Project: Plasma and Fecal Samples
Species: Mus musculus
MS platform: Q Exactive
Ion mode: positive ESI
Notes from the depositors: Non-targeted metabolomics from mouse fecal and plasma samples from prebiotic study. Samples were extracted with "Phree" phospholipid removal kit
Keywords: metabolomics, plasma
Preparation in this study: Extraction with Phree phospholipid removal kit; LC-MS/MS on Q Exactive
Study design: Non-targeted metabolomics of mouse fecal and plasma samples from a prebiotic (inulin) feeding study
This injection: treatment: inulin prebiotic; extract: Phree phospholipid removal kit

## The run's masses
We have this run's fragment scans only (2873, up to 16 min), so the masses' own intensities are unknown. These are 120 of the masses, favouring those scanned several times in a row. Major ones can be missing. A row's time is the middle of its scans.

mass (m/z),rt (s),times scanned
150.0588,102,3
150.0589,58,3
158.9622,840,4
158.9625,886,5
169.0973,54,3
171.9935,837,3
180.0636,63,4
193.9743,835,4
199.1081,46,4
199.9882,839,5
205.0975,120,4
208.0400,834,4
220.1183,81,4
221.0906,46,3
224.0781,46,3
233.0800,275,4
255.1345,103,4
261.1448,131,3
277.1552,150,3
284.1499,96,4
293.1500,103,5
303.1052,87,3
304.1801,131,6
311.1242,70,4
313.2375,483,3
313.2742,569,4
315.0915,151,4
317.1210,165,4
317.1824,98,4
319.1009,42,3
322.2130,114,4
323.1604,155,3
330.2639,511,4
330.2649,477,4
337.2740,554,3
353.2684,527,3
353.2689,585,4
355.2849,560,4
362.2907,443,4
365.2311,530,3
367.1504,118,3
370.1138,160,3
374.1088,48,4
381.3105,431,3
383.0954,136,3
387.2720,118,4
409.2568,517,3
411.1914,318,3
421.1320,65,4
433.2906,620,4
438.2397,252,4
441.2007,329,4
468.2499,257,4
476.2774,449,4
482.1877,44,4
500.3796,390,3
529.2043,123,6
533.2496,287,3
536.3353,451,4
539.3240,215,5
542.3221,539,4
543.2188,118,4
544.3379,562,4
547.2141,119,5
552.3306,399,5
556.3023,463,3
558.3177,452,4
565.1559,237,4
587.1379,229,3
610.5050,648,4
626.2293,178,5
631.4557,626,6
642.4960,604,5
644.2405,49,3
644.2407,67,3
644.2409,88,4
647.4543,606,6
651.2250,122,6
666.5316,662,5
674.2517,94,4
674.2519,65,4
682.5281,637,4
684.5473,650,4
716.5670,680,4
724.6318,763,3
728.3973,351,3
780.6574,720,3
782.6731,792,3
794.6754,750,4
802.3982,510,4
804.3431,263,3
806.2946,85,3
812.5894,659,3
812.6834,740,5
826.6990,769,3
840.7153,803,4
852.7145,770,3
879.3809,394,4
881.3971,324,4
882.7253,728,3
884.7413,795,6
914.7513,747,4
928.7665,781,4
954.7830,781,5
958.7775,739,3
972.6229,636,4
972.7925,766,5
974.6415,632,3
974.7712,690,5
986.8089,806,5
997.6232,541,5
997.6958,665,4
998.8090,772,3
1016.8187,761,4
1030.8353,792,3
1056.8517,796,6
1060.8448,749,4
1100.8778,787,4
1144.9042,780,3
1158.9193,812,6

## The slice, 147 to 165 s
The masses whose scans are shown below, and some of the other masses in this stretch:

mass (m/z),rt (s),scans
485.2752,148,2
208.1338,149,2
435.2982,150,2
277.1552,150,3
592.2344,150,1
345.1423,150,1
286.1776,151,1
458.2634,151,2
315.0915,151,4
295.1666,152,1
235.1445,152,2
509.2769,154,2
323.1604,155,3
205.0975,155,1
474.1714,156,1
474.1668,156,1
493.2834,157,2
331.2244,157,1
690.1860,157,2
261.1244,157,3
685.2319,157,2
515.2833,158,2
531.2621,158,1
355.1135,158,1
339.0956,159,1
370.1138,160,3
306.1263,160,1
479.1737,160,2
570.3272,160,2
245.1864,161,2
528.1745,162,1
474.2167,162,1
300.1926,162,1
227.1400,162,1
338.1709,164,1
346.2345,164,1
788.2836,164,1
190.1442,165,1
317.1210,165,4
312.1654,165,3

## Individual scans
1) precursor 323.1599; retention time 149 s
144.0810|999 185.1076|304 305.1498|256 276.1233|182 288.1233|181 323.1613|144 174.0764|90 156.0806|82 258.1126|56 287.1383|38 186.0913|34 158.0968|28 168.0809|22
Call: C16H23N2O5+; most likely C16H22N2O5 as [M+H]+. No structure assigned.
Peaks:
- 323.1613 C16H23N2O5+ precursor
- 305.1498 C16H21N2O4+ (loss of H2O)
- 288.1233 C16H18NO4+ (loss of H2O + NH3)
- 276.1233 C15H18NO4+ (loss of CH5NO)
- 258.1126 C15H16NO3+
- 185.1076 C12H13N2+
- 174.0764 C7H12NO4+
- 156.0806 C11H10N+
- 144.0810 C10H10N+
Structure candidates for C16H22N2O5 [M+H]+, most likely first:
- OCC1OC(O)C(NCCc2c[nH]c3ccccc23)C(O)C1O (in silico) 0.07
- NCCc1cn(C2OC(CO)C(O)C(O)C2O)c2ccccc12 0.06
- OCC1OC(NCCc2c[nH]c3ccccc23)C(O)C(O)C1O (in silico) 0.03
- something else 0.84

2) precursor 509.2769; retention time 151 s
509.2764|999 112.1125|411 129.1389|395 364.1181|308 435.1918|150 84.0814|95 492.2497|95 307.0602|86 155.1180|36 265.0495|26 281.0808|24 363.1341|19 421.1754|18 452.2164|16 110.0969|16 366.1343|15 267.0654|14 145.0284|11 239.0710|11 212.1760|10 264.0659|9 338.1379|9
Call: C28H37N4O5+; most likely C28H36N4O5 as [M+H]+. No structure assigned.
Peaks:
- 509.2764 C28H37N4O5+ precursor
- 492.2497 C28H34N3O5+ (loss of NH3)
- 435.1918 C25H27N2O5+ (loss of C3H10N2)
- 421.1754 C24H25N2O5+ (loss of C4H12N2)
- 364.1181 C21H18NO5+
- 363.1341 C21H19N2O4+
- 307.0602 C18H11O5+
- 281.0808 C17H13O4+
- 265.0495 C16H9O4+
- 155.1180 C8H15N2O+
- 129.1389 C7H17N2+
- 112.1125 C7H14N+
- 84.0814 C5H10N+

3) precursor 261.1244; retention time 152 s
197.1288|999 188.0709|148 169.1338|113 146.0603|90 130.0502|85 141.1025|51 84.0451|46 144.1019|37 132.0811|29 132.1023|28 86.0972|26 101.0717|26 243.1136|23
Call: Tentative composition C14H17N2O3+.

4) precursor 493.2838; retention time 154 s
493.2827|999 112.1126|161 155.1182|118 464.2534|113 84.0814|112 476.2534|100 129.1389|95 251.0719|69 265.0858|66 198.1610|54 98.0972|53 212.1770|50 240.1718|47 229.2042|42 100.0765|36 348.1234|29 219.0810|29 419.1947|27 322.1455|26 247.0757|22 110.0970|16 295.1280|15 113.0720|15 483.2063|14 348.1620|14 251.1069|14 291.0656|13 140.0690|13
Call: [M+H]+ of C28H36N4O4; a weak lead is O=C1CC2NCCCNCCCCN(CCCN1)C(=O)C1c3c(cccc32)OC1c1ccc(O)cc1 or something close to it.
Peaks:
- 493.2827 C28H37N4O4+ precursor
- 476.2534 C28H34N3O4+ (loss of NH3)
- 464.2534 C27H34N3O4+ (loss of CH3N)
- 348.1620 C22H22NO3+
- 348.1234 C21H18NO4+
- 322.1455 C20H20NO3+
- 291.0656 C18H11O4+
- 265.0858 C17H13O3+
- 251.1069 C17H15O2+
- 251.0719 C16H11O3+
- 247.0757 C17H11O2+
- 240.1718 C12H22N3O2+
- 219.0810 C16H11O+
- 212.1770 C11H22N3O+
- 198.1610 C10H20N3O+
- 155.1182 C8H15N2O+
- 129.1389 C7H17N2+
- 113.0720 C5H9N2O+
- 112.1126 C7H14N+
- 110.0970 C7H12N+
- 100.0765 C5H10NO+
- 98.0972 C6H12N+
- 84.0814 C5H10N+

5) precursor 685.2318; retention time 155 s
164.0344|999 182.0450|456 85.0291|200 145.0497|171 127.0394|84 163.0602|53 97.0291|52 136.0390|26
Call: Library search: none. Tentative formulas, best first: C26H41N2O19+, score 0.23. By mass alone: 127.0394 C6H7O3+, 97.0291 C5H5O2+, 85.0291 C4H5O2+.

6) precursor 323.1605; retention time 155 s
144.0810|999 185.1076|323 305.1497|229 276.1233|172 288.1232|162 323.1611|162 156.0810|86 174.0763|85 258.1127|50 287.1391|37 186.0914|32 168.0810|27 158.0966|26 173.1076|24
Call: C16H23N2O5+; most likely C16H22N2O5 as [M+H]+. No structure assigned.
Peaks:
- 323.1611 C16H23N2O5+ precursor
- 305.1497 C16H21N2O4+ (loss of H2O)
- 288.1232 C16H18NO4+ (loss of H2O + NH3)
- 276.1233 C15H18NO4+ (loss of CH5NO)
- 258.1127 C15H16NO3+
- 185.1076 C12H13N2+
- 174.0763 C7H12NO4+
- 156.0810 C11H10N+
- 144.0810 C10H10N+
Structure candidates for C16H22N2O5 [M+H]+, most likely first:
- OCC1OC(O)C(NCCc2c[nH]c3ccccc23)C(O)C1O (in silico) 0.07
- NCCc1cn(C2OC(CO)C(O)C(O)C2O)c2ccccc12 0.06
- OCC1OC(NCCc2c[nH]c3ccccc23)C(O)C(O)C1O (in silico) 0.03
- something else 0.84

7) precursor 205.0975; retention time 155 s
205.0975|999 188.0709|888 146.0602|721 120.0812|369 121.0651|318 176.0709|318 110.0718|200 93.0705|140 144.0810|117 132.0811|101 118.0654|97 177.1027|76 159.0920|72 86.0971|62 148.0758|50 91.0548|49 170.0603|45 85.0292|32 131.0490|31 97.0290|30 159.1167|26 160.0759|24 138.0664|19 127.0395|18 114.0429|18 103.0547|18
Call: Tentative composition C11H13N2O2+. The call may need more than this one scan.
Peaks:
- 205.0975 C11H13N2O2+ precursor
- 188.0709 C11H10NO2+ (loss of NH3)
- 177.1027 C10H13N2O+ (loss of CO)
- 176.0709 C10H10NO2+ (loss of CH3N)
- 170.0603 C11H8NO+ (loss of H2O + NH3)
- 159.0920 C10H11N2+ (loss of CH2O2)
- 148.0758 C9H10NO+ (loss of C2H3NO)
- 146.0602 C9H8NO+ (loss of C2H5NO)
- 144.0810 C10H10N+ (loss of CH3NO2)
- 132.0811 C9H10N+ (loss of C2H3NO2)
- 121.0651 C8H9O+ (loss of C3H4N2O)
- 120.0812 C8H10N+ (loss of C3H3NO2)
- 118.0654 C8H8N+ (loss of C3H5NO2)
- 93.0705 C7H9+
- 91.0548 C7H7+

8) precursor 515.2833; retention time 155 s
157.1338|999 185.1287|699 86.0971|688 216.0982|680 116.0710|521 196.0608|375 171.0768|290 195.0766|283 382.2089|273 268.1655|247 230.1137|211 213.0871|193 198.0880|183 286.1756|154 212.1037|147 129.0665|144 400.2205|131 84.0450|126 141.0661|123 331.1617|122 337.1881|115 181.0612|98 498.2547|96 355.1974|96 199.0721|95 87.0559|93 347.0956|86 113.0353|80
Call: C22H39N6O8+; most likely C22H38N6O8 as [M+H]+. No structure assigned. Class: Polypeptides.
Peaks:
- 498.2547 C22H36N5O8+ (loss of NH3)
- 400.2205 C17H30N5O6+
- 382.2089 C17H28N5O5+
- 355.1974 C16H27N4O5+
- 347.0956 C10H15N6O8+
- 331.1617 C13H23N4O6+
- 268.1655 C13H22N3O3+
- 230.1137 C9H16N3O4+
- 216.0982 C8H14N3O4+
- 213.0871 C9H13N2O4+
- 212.1037 C9H14N3O3+
- 199.0721 C8H11N2O4+
- 198.0880 C8H12N3O3+
- 196.0608 C9H10NO4+
- 195.0766 C9H11N2O3+
- 185.1287 C9H17N2O2+
- 181.0612 C8H9N2O3+
- 171.0768 C7H11N2O3+
- 157.1338 C8H17N2O+
- 141.0661 C6H9N2O2+
- 129.0665 C5H9N2O2+
- 116.0710 C5H10NO2+
- 113.0353 C4H5N2O2+
- 87.0559 C3H7N2O+
- 86.0971 C5H12N+
- 84.0450 C4H6NO+
Structure candidates for C22H38N6O8 [M+H]+, most likely first:
- CC(C)CC(NC(=O)C(C)N)C(=O)NC(C(=O)NC(CC(N)=O)C(=O)N1CCCC1C(=O)O)C(C)O (in silico) 0.17
- something else 0.83

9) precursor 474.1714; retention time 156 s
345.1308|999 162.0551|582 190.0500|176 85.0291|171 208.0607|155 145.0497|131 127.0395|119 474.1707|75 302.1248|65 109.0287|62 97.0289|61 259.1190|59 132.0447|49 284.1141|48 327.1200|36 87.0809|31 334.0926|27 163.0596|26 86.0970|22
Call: [M+H]+ of C20H23N7O7; a weak lead is Folinic acid, Nc1nc(=O)c2c([nH]1)NCC(CNc1ccc(C(=O)NC(CCC(=O)O)C(=O)O)cc1)N2C=O or something close to it.
Peaks:
- 474.1707 C20H24N7O7+ precursor
- 345.1308 C15H17N6O4+
- 208.0607 C10H10NO4+
- 190.0500 C10H8NO3+
- 162.0551 C9H8NO2+
- 145.0497 C6H9O4+
- 132.0447 C8H6NO+
- 127.0395 C6H7O3+
- 109.0287 C6H5O2+
- 97.0289 C5H5O2+
- 85.0291 C4H5O2+
Structure candidates for C20H23N7O7 [M+H]+, most likely first:
- Folinic acid, Nc1nc(=O)c2c([nH]1)NCC(CNc1ccc(C(=O)NC(CCC(=O)O)C(=O)O)cc1)N2C=O 0.34
- 10-Formyltetrahydrofolate, Nc1nc2c(c(=O)[nH]1)NC(CN(C=O)c1ccc(C(=O)NC(CCC(=O)O)C(=O)O)cc1)CN2 0.09
- CN1C(=O)c2nc(N)nc(=O)n2CC1CNc1ccc(C(=O)NC(CCC(=O)O)C(=O)O)cc1 0.03
- something else 0.54

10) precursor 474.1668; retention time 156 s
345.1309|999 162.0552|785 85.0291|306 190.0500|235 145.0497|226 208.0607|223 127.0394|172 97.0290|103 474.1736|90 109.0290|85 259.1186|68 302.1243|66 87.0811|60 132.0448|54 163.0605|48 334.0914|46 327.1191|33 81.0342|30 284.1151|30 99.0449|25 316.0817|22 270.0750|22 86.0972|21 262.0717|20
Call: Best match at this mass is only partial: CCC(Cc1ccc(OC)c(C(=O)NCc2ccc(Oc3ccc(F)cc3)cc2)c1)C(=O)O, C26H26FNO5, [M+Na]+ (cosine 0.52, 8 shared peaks). No formula scored well. By mass alone: 127.0394 C6H7O3+, 109.0290 C6H5O2+, 97.0290 C5H5O2+, 87.0811 C5H11O+, 85.0291 C4H5O2+.

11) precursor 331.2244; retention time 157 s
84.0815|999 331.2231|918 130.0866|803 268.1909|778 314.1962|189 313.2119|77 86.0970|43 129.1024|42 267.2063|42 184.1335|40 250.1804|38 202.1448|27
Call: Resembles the [M+H]+ spectrum of Lys-C8:0 (CCCCCCCC(=O)NC(CCCCN)C(=O)O, m/z 273.2173); the precursor differs by +C2H2O2. So [M+H]+ of C16H30N2O5. Treat the relationship as a lead only.
Peaks:
- 331.2231 C16H31N2O5+ precursor
- 314.1962 C16H28NO5+ (loss of NH3)
- 313.2119 C16H29N2O4+ (loss of H2O)
- 268.1909 C15H26NO3+ (loss of CH5NO2)
- 202.1448 C10H20NO3+
- 184.1335 C10H18NO2+
- 130.0866 C6H12NO2+
- 129.1024 C6H13N2O+
- 86.0970 C5H12N+
- 84.0815 C5H10N+

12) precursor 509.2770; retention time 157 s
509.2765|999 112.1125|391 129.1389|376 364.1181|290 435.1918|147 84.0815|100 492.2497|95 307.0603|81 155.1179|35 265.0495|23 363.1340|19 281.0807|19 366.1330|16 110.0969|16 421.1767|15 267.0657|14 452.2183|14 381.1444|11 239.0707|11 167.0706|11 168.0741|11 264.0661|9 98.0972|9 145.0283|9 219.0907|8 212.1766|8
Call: C28H37N4O5+; most likely C28H36N4O5 as [M+H]+. No structure assigned.
Peaks:
- 509.2765 C28H37N4O5+ precursor
- 492.2497 C28H34N3O5+ (loss of NH3)
- 435.1918 C25H27N2O5+ (loss of C3H10N2)
- 364.1181 C21H18NO5+
- 363.1340 C21H19N2O4+
- 307.0603 C18H11O5+
- 281.0807 C17H13O4+
- 265.0495 C16H9O4+
- 155.1179 C8H15N2O+
- 129.1389 C7H17N2+
- 112.1125 C7H14N+
- 110.0969 C7H12N+
- 84.0815 C5H10N+

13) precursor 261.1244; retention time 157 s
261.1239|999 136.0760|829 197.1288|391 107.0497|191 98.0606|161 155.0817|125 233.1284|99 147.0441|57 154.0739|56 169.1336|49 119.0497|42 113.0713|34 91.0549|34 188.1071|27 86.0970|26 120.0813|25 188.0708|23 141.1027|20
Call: C14H16N2O3, [M+H]+: cyclo(tyrosyl-prolyl) or an isomer (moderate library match). O=C1C(Cc2ccc(O)cc2)N=C(O)C2CCCN12. Compound class: Carboxylic acids and derivatives.
Peaks:
- 261.1239 C14H17N2O3+ precursor
- 233.1284 C13H17N2O2+ (loss of CO)
- 188.1071 C12H14NO+ (loss of C2H3NO2)
- 155.0817 C7H11N2O2+
- 147.0441 C9H7O2+
- 136.0760 C8H10NO+
- 119.0497 C8H7O+
- 113.0713 C5H9N2O+
- 107.0497 C7H7O+
- 98.0606 C5H8NO+

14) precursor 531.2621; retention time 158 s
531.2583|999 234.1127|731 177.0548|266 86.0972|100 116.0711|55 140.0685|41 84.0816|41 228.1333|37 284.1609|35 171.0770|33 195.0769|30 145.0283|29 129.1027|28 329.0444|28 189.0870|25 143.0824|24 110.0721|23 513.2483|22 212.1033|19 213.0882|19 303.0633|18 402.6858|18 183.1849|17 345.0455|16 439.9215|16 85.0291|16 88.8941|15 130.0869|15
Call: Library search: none. No formula scored well. By mass alone: 116.0711 C5H10NO2+, 86.0972 C5H12N+, 84.0816 C5H10N+.

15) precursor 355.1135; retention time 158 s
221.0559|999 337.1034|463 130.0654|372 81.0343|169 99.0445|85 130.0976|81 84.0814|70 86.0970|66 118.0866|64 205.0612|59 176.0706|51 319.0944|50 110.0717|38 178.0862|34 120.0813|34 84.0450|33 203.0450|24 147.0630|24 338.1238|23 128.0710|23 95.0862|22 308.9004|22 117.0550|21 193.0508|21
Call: Formula only (level 4): C15H18N2O8, [M+H]+.
Peaks:
- 337.1034 C15H17N2O7+ (loss of H2O)
- 319.0944 C15H15N2O6+ (loss of 2 H2O)
- 221.0559 C10H9N2O4+
- 205.0612 C10H9N2O3+
- 176.0706 C10H10NO2+
- 130.0654 C9H8N+
- 118.0866 C5H12NO2+
- 99.0445 C5H7O2+
- 86.0970 C5H12N+
- 84.0814 C5H10N+
- 81.0343 C5H5O+

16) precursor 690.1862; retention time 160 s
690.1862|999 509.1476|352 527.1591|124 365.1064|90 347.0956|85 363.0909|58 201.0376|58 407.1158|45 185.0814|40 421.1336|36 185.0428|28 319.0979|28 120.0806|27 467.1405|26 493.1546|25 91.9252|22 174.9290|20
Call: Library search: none. Tentative formulas, best first: C26H37NNaO19+, score 0.60. If right, neutral C26H37NO19, [M+Na]+. Assuming C26H37NNaO19+: assigned product ions: 527.1591 C18H32NaO16+, 509.1476 C18H30NaO15+, 407.1158 C14H24NaO12+, 365.1064 C12H22NaO11+, 363.0909 C12H20NaO11+, 347.0956 C12H20NaO10+, 319.0979 C20H15O4+, 201.0376 C6H10NaO6+, 185.0814 C9H13O4+, 185.0428 C6H10NaO5+, 120.0806 C8H10N+.

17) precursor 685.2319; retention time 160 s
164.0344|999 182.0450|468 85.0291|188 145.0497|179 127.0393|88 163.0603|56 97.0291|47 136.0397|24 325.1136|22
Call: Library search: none. Tentative formulas, best first: C26H41N2O19+, score 0.25. By mass alone: 127.0393 C6H7O3+, 85.0291 C4H5O2+.

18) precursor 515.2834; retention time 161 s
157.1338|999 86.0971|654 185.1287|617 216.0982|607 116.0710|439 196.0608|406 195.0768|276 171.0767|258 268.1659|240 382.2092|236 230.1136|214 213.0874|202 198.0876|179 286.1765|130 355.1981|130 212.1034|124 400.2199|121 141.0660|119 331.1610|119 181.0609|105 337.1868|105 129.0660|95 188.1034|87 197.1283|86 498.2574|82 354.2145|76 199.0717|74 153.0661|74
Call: C22H39N6O8+; most likely C22H38N6O8 as [M+H]+. No structure assigned. Class: Polypeptides.
Peaks:
- 498.2574 C22H36N5O8+ (loss of NH3)
- 400.2199 C17H30N5O6+
- 382.2092 C17H28N5O5+
- 355.1981 C16H27N4O5+
- 331.1610 C13H23N4O6+
- 286.1765 C13H24N3O4+
- 268.1659 C13H22N3O3+
- 230.1136 C9H16N3O4+
- 216.0982 C8H14N3O4+
- 213.0874 C9H13N2O4+
- 212.1034 C9H14N3O3+
- 199.0717 C8H11N2O4+
- 198.0876 C8H12N3O3+
- 197.1283 C10H17N2O2+
- 196.0608 C9H10NO4+
- 195.0768 C9H11N2O3+
- 188.1034 C7H14N3O3+
- 185.1287 C9H17N2O2+
- 181.0609 C8H9N2O3+
- 171.0767 C7H11N2O3+
- 157.1338 C8H17N2O+
- 153.0661 C7H9N2O2+
- 141.0660 C6H9N2O2+
- 129.0660 C5H9N2O2+
- 116.0710 C5H10NO2+
- 86.0971 C5H12N+
Structure candidates for C22H38N6O8 [M+H]+, most likely first:
- CC(C)CC(NC(=O)C(C)N)C(=O)NC(C(=O)NC(CC(N)=O)C(=O)N1CCCC1C(=O)O)C(C)O (in silico) 0.17
- something else 0.83

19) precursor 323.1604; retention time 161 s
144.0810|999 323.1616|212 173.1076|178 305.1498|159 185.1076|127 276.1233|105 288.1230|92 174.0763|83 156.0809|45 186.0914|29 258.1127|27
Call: C16H23N2O5+; most likely C16H22N2O5 as [M+H]+. No structure assigned.
Peaks:
- 323.1616 C16H23N2O5+ precursor
- 305.1498 C16H21N2O4+ (loss of H2O)
- 288.1230 C16H18NO4+ (loss of H2O + NH3)
- 276.1233 C15H18NO4+ (loss of CH5NO)
- 185.1076 C12H13N2+
- 174.0763 C7H12NO4+
- 173.1076 C11H13N2+
- 156.0809 C11H10N+
- 144.0810 C10H10N+
Structure candidates for C16H22N2O5 [M+H]+, most likely first:
- OCC1OC(O)C(NCCc2c[nH]c3ccccc23)C(O)C1O (in silico) 0.07
- NCCc1cn(C2OC(CO)C(O)C(O)C2O)c2ccccc12 0.06
- OCC1OC(NCCc2c[nH]c3ccccc23)C(O)C(O)C1O (in silico) 0.03
- something else 0.84

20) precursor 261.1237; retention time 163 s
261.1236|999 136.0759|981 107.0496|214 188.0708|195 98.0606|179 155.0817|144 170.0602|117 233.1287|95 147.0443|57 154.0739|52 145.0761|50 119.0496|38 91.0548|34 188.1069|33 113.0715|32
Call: C14H16N2O3, [M+H]+: cyclo(tyrosyl-prolyl) or an isomer (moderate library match). O=C1C(Cc2ccc(O)cc2)N=C(O)C2CCCN12. Class: Organic acids and derivatives / Carboxylic acids and derivatives.
Peaks:
- 261.1236 C14H17N2O3+ precursor
- 233.1287 C13H17N2O2+ (loss of CO)
- 188.1069 C12H14NO+ (loss of C2H3NO2)
- 155.0817 C7H11N2O2+
- 147.0443 C9H7O2+
- 136.0759 C8H10NO+
- 119.0496 C8H7O+
- 113.0715 C5H9N2O+
- 107.0496 C7H7O+
- 98.0606 C5H8NO+

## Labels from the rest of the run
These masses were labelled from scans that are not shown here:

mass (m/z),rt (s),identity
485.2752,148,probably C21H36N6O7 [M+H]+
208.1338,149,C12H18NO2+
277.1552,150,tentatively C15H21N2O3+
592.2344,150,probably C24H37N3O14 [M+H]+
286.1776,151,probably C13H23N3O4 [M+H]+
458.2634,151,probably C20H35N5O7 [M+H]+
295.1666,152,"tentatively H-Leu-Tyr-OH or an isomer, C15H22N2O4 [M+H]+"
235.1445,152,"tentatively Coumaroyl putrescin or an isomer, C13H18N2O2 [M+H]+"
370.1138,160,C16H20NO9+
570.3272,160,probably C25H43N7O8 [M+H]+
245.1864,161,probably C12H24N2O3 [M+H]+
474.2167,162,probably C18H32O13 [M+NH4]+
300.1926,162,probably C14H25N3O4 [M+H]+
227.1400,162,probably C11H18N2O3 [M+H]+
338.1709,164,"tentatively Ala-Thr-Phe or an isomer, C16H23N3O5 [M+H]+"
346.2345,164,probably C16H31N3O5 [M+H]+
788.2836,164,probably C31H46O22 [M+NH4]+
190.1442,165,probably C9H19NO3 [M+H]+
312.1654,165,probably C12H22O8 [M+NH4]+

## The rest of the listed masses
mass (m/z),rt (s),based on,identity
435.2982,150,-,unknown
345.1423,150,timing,probably [M+Na]+ of the molecule that gives 323.1604 (C16H22N2O5)
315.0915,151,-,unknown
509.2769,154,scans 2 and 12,probably C28H36N4O5 [M+H]+
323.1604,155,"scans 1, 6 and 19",probably C16H22N2O5 [M+H]+
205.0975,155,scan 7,tentatively C11H13N2O2+
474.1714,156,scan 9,"tentatively Folinic acid or an isomer, C20H23N7O7 [M+H]+"
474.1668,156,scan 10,unknown
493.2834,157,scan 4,"tentatively O=C1CC2NCCCNCCCCN(CCCN1)C(=O)C1c3c(cccc32)OC1c1ccc(O)cc1 or an isomer, C28H36N4O4 [M+H]+"
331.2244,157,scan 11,probably C16H30N2O5 [M+H]+
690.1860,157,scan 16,unknown
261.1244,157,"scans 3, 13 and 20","tentatively cyclo(tyrosyl-prolyl) or an isomer, C14H16N2O3 [M+H]+"
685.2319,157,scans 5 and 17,unknown
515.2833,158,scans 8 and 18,probably C22H38N6O8 [M+H]+
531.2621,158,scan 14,unknown
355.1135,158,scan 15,probably C15H18N2O8 [M+H]+
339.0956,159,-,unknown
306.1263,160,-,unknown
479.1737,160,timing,probably [M+Na]+ of the molecule that gives 474.2167 (C18H32O13)
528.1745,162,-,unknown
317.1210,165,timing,probably [M+Na]+ of the molecule that gives 312.1654 (C12H22O8)

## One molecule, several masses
- At 155 s, 2 masses probably come from one molecule, C16H22N2O5: 323.1604 [M+H]+ and 345.1423 [M+Na]+.
- At 162 s, 2 masses probably come from one molecule, C18H32O13: 474.2167 [M+NH4]+ and 479.1737 [M+Na]+.
- At 165 s, 2 masses probably come from one molecule, C12H22O8: 312.1654 [M+NH4]+ and 317.1210 [M+Na]+.